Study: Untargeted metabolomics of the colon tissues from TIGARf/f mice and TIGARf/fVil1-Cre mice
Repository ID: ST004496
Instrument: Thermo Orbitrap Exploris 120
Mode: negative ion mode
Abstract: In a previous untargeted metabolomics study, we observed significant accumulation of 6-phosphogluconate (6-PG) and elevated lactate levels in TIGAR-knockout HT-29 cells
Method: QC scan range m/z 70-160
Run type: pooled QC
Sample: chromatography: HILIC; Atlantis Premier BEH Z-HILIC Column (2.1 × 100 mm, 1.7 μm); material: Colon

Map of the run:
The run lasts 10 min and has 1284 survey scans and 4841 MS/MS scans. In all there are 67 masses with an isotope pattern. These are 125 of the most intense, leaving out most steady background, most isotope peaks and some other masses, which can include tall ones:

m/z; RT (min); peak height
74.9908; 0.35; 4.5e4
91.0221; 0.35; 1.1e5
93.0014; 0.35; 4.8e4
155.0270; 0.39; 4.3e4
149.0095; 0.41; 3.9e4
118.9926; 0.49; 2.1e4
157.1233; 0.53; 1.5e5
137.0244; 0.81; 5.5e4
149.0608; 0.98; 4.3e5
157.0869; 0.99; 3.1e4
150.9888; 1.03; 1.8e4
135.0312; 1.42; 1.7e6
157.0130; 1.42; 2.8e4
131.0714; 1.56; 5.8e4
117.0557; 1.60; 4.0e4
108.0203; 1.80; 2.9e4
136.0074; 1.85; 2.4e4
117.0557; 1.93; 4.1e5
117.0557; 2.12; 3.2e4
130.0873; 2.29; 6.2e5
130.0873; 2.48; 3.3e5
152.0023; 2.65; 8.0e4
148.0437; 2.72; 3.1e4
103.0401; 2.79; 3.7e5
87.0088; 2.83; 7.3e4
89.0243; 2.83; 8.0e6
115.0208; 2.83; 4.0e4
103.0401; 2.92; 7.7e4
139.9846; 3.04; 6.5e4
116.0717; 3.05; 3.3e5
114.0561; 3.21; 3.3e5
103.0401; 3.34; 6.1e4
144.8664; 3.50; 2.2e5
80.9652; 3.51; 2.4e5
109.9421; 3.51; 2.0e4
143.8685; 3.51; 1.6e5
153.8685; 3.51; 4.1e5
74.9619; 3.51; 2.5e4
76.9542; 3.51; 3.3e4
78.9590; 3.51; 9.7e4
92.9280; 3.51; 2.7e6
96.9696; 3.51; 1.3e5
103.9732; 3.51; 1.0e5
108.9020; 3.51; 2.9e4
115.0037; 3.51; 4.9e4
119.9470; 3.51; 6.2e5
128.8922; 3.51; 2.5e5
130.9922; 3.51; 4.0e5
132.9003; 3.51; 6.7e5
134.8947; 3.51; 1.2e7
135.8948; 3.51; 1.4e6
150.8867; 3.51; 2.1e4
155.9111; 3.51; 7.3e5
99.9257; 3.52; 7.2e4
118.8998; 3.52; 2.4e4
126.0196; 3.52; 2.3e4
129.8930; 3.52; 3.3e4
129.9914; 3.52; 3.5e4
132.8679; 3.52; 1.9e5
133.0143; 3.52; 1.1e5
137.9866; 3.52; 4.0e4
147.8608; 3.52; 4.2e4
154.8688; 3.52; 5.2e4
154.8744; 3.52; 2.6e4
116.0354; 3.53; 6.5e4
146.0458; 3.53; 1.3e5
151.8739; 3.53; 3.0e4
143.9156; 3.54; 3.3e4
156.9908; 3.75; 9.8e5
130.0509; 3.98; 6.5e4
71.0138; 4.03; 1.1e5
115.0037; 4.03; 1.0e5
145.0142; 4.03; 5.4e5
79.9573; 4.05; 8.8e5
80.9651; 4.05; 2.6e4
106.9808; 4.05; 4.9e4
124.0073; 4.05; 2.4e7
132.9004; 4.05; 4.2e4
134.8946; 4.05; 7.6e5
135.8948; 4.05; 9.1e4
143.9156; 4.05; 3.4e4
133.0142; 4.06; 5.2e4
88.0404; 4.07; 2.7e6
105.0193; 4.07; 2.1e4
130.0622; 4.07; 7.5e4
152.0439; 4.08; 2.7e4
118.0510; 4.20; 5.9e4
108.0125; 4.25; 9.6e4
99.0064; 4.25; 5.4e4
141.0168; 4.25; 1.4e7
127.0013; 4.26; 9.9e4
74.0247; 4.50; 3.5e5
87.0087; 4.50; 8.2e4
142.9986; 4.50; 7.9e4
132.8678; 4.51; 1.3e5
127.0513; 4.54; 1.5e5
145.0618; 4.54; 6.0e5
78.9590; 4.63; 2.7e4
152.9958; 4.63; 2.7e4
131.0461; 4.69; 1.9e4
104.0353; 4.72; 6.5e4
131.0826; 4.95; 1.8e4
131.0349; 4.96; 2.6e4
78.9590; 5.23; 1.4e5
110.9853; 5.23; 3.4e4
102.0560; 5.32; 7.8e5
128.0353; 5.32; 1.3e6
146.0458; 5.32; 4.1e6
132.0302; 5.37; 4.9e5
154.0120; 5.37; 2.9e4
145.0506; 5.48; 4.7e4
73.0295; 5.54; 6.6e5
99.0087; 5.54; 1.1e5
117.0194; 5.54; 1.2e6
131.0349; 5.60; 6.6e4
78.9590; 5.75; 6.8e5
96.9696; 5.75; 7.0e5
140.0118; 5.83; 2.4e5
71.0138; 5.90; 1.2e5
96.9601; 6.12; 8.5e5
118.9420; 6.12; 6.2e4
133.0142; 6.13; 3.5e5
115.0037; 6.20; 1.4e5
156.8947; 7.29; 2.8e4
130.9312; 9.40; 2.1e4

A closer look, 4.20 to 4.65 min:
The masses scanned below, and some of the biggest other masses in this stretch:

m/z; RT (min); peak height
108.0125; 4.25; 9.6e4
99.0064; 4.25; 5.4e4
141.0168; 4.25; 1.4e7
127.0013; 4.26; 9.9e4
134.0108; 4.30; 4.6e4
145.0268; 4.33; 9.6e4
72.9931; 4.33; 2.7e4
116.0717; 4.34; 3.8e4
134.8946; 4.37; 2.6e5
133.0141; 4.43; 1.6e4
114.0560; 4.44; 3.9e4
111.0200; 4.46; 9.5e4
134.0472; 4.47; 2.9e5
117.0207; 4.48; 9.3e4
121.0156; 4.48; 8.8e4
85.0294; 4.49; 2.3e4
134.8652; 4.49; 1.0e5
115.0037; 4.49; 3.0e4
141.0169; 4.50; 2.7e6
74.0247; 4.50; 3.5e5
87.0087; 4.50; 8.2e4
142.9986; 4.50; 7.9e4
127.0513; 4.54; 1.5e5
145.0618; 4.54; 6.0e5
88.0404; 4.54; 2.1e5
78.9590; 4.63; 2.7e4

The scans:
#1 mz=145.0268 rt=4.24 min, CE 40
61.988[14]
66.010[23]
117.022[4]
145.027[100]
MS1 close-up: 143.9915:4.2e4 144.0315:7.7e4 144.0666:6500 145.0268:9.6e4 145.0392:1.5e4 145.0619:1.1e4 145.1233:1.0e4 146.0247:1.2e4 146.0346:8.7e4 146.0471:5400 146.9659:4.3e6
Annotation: Ion formula probably C5HN6-. A better scan would help confirm this.

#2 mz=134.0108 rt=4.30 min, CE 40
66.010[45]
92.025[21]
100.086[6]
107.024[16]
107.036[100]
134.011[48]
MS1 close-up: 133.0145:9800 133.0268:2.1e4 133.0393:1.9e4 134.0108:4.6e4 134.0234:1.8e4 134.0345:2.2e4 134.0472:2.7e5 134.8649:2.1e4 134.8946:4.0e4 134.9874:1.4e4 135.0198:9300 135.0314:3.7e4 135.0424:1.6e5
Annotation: No confident formula. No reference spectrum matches. The spectrum may be mixed.

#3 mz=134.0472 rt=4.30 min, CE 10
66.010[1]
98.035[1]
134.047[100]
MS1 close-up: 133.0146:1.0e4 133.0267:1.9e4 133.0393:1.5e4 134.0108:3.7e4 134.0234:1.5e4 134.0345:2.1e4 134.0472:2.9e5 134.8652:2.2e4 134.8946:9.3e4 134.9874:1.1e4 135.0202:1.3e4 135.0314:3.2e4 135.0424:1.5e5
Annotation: The ion is C5H4N5-. A better scan would help confirm this. (p = 0.97)

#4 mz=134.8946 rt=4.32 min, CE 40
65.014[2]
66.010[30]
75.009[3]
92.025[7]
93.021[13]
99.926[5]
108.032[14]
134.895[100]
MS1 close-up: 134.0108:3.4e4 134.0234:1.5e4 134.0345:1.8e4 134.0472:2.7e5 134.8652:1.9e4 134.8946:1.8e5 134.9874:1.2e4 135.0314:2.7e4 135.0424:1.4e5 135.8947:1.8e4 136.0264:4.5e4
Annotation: No confident formula. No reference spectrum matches. The spectrum may be mixed.

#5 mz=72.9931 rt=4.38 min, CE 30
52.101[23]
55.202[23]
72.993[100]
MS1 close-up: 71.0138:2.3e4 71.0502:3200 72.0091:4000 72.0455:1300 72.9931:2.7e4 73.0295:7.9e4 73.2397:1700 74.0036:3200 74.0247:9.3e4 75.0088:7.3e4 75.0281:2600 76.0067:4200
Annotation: Ion formula probably C2HO3-. This ion alone may not settle the call. The spectrum may be mixed.

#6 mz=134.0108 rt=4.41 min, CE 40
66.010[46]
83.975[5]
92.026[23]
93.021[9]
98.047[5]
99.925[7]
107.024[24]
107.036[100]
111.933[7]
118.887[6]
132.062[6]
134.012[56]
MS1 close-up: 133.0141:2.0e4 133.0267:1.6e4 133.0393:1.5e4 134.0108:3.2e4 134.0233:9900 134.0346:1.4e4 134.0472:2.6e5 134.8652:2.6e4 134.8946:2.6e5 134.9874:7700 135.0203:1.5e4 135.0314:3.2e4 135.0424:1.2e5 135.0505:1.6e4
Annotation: No confident formula. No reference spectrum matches. The spectrum may be mixed.

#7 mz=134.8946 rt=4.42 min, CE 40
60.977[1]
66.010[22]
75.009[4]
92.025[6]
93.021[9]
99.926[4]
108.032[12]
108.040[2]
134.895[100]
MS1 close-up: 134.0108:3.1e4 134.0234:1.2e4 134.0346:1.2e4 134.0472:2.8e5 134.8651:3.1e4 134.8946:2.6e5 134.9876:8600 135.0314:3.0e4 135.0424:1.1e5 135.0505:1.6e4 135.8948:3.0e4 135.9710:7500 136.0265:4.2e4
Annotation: No confident formula. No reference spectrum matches.

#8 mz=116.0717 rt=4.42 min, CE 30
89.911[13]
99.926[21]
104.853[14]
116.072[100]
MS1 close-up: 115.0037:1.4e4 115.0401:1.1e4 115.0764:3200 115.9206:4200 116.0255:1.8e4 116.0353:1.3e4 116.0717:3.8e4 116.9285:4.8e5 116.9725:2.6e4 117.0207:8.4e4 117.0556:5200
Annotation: Ion formula probably C5H10NO2-.

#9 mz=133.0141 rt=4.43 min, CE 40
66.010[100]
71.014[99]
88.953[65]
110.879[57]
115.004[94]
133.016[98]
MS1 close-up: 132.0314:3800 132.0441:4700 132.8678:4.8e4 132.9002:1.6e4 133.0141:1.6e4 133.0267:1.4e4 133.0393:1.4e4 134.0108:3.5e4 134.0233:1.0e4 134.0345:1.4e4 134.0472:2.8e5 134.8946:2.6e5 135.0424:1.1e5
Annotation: The ion is C4H5O5-. The spectrum may be mixed.

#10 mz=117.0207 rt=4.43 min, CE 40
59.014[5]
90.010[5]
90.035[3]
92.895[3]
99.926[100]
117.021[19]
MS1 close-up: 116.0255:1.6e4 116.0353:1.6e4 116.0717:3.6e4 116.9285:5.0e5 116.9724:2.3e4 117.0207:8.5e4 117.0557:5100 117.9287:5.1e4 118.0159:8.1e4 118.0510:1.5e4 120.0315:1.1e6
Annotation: Likely inorganic or metal-containing ion. (p = 0.65) The spectrum may be mixed.

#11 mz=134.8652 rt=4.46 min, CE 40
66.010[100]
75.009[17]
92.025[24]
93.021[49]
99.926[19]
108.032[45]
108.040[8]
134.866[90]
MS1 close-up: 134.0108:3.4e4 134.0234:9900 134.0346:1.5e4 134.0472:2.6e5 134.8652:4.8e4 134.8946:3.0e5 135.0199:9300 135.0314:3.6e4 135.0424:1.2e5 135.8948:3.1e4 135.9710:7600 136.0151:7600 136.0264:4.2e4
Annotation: No confident formula. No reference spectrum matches. The spectrum may be mixed.

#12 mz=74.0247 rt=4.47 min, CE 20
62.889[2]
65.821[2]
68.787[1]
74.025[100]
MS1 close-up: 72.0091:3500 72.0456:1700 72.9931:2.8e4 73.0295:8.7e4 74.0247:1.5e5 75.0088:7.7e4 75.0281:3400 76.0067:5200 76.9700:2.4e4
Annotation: The ion is C2H4NO2-. A better scan would help confirm this.

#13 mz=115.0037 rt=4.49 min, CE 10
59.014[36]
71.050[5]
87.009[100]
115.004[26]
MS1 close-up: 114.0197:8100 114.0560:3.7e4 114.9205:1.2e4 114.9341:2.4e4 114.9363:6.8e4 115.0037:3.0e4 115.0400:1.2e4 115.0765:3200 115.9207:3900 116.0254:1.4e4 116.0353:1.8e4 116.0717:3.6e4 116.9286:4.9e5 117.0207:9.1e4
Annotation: Likely formula C4H4O4 ([M-H]-, ion C4H3O4-). (p = 0.96).
Assigned peaks:
115.004 C4H3O4- precursor
87.009 C3H3O3- (loss of CO)
59.014 C2H3O2- (loss of C2O2)
Ranked candidates for C4H4O4 [M-H]-:
Glycolide, O=C1COC(=O)CO1 (25%)
2,3,4-trihydroxycyclobut-2-en-1-one, O=C1C(O)=C(O)C1O (11%)
Formylpyruvate, O=CCC(=O)C(=O)O (9%)
something else (55%)

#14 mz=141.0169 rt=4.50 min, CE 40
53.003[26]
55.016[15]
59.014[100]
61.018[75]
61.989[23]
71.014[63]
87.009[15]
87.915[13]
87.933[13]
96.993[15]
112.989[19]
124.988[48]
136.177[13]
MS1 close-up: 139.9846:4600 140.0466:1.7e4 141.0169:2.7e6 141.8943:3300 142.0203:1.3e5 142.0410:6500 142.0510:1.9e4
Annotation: Mass differences fit C3H2O3 to 55.016. Small ions: 87.009 C3H3O3-, 71.014 C3H3O2-, 59.014 C2H3O2-. No confident formula. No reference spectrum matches.

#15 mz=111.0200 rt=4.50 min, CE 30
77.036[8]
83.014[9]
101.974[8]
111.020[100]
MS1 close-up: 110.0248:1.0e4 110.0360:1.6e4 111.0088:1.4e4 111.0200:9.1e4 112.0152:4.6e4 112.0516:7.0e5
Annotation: Likely formula C4H4N2O2 ([M-H]-, ion C4H3N2O2-).

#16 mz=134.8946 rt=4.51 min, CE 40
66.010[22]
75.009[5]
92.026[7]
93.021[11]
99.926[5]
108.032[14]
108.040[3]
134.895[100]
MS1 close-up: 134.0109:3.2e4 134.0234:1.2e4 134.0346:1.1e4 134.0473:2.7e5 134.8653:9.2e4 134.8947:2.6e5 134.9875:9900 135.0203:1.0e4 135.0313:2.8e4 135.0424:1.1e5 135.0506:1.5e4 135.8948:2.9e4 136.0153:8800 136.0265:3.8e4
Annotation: No confident formula. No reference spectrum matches. The spectrum may be mixed.

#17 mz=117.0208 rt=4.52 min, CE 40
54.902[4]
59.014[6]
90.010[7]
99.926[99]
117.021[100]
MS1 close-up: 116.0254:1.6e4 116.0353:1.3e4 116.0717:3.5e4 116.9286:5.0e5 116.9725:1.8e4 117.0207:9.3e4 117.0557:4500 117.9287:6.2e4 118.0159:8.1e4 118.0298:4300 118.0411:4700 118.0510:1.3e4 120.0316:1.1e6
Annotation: Likely inorganic or metal-containing ion. (p = 0.65) The spectrum may be mixed.

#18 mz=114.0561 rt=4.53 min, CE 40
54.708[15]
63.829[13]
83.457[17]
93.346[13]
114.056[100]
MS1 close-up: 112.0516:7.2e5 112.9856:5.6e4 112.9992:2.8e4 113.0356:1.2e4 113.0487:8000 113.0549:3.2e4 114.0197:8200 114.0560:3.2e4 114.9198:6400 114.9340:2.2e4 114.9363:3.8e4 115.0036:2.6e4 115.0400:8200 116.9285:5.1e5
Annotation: Ion formula probably C5H8NO2-. A better scan would help confirm this.

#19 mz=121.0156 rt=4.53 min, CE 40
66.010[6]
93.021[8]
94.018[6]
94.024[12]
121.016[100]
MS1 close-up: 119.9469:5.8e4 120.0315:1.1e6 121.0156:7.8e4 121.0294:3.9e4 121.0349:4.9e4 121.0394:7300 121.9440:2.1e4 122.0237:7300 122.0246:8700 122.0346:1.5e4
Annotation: Ion formula probably C4HN4O-. The spectrum may be mixed.

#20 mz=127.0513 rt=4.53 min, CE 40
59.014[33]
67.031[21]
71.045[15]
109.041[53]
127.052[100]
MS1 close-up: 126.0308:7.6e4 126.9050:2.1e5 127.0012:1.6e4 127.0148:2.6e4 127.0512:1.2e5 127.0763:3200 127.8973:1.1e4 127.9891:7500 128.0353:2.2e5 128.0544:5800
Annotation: The ion is C5H7N2O2-. (p = 0.99).
Assigned peaks:
127.052 C5H7N2O2- precursor
109.041 C5H5N2O- (loss of H2O)
67.031 C3H3N2- (loss of C2H4O2)
59.014 C2H3O2- (loss of C3H4N2)

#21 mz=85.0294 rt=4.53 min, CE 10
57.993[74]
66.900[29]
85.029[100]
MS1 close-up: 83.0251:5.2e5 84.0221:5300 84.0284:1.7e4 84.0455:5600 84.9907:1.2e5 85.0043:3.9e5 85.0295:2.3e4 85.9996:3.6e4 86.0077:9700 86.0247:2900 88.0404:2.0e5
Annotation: Ion formula probably C4H5O2-. This ion alone may not settle the call. The spectrum may be mixed.

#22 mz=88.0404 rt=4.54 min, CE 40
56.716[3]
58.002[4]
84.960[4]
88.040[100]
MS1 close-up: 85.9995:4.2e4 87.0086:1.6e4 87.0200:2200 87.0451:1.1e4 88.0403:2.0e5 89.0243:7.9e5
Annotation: Ion formula probably C3H6NO2-. Possibly formed in the source.

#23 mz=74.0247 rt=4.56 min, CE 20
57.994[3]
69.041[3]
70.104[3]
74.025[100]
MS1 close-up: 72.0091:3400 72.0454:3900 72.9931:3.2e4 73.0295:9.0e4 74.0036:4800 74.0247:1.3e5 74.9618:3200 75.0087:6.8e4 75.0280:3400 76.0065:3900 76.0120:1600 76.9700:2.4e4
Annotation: Likely formula C2H5NO2 ([M-H]-, ion C2H4NO2-).

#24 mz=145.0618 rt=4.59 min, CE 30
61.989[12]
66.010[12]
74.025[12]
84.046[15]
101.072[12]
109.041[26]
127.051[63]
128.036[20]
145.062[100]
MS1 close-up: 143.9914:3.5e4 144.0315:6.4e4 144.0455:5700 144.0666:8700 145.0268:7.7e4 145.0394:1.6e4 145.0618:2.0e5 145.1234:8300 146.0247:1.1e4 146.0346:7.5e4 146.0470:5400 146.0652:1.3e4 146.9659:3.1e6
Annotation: C5H10N2O3, seen as [M-H]-. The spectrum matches Glutamine, NC(=O)CCC(N)C(=O)O (MSI level 2). (Organic acids and derivatives / Carboxylic acids and derivatives).
Assigned peaks:
145.062 C5H9N2O3- precursor
128.036 C5H6NO3- (loss of NH3)
127.051 C5H7N2O2- (loss of H2O)
109.041 C5H5N2O- (loss of 2 H2O)
101.072 C4H9N2O- (loss of CO2)
84.046 C4H6NO- (loss of CH3NO2)
74.025 C2H4NO2- glycinate

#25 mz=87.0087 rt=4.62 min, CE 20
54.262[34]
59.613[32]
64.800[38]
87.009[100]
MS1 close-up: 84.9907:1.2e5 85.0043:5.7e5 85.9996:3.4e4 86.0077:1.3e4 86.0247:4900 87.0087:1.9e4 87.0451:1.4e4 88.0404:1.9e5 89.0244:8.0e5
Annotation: Ion formula probably C3H3O3-. This ion alone may not settle the call.

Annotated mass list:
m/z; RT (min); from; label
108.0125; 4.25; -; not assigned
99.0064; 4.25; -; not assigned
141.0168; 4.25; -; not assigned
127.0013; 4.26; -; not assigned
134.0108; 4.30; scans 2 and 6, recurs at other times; not assigned (perhaps background, or a peak's tail)
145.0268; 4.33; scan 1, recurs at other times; tentatively C5HN6- (perhaps background, or a peak's tail)
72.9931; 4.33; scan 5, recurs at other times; tentatively C2HO3- (the spectrum may be mixed) (perhaps background, or a peak's tail)
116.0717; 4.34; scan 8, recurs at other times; tentatively C5H10NO2- (perhaps background, or a peak's tail)
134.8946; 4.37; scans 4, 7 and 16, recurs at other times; not assigned (perhaps background, or a peak's tail)
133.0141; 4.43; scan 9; probably C4H5O5- (the spectrum may be mixed)
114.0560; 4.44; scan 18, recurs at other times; tentatively C5H8NO2- (perhaps background, or a peak's tail)
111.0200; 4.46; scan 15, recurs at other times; probably C4H4N2O2 [M-H]- (perhaps background, or a peak's tail)
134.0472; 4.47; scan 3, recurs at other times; probably C5H4N5- (perhaps background, or a peak's tail)
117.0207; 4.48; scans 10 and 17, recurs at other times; probably an inorganic or metal-containing ion (perhaps background, or a peak's tail)
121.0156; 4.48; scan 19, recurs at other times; tentatively C4HN4O- (the spectrum may be mixed) (perhaps background, or a peak's tail)
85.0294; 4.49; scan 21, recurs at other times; tentatively C4H5O2- (the spectrum may be mixed) (perhaps background, or a peak's tail)
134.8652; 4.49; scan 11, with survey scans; probably an isotope peak of 132.8678
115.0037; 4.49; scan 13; probably C4H4O4 [M-H]-
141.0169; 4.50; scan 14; not assigned
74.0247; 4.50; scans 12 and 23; probably C2H5NO2 [M-H]-
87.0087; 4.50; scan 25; tentatively C3H3O3-
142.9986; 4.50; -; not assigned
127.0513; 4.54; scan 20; C5H7N2O2-
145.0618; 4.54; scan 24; putatively Glutamine, C5H10N2O3 [M-H]-
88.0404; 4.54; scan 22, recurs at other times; tentatively C3H6NO2- (perhaps background, or a peak's tail)
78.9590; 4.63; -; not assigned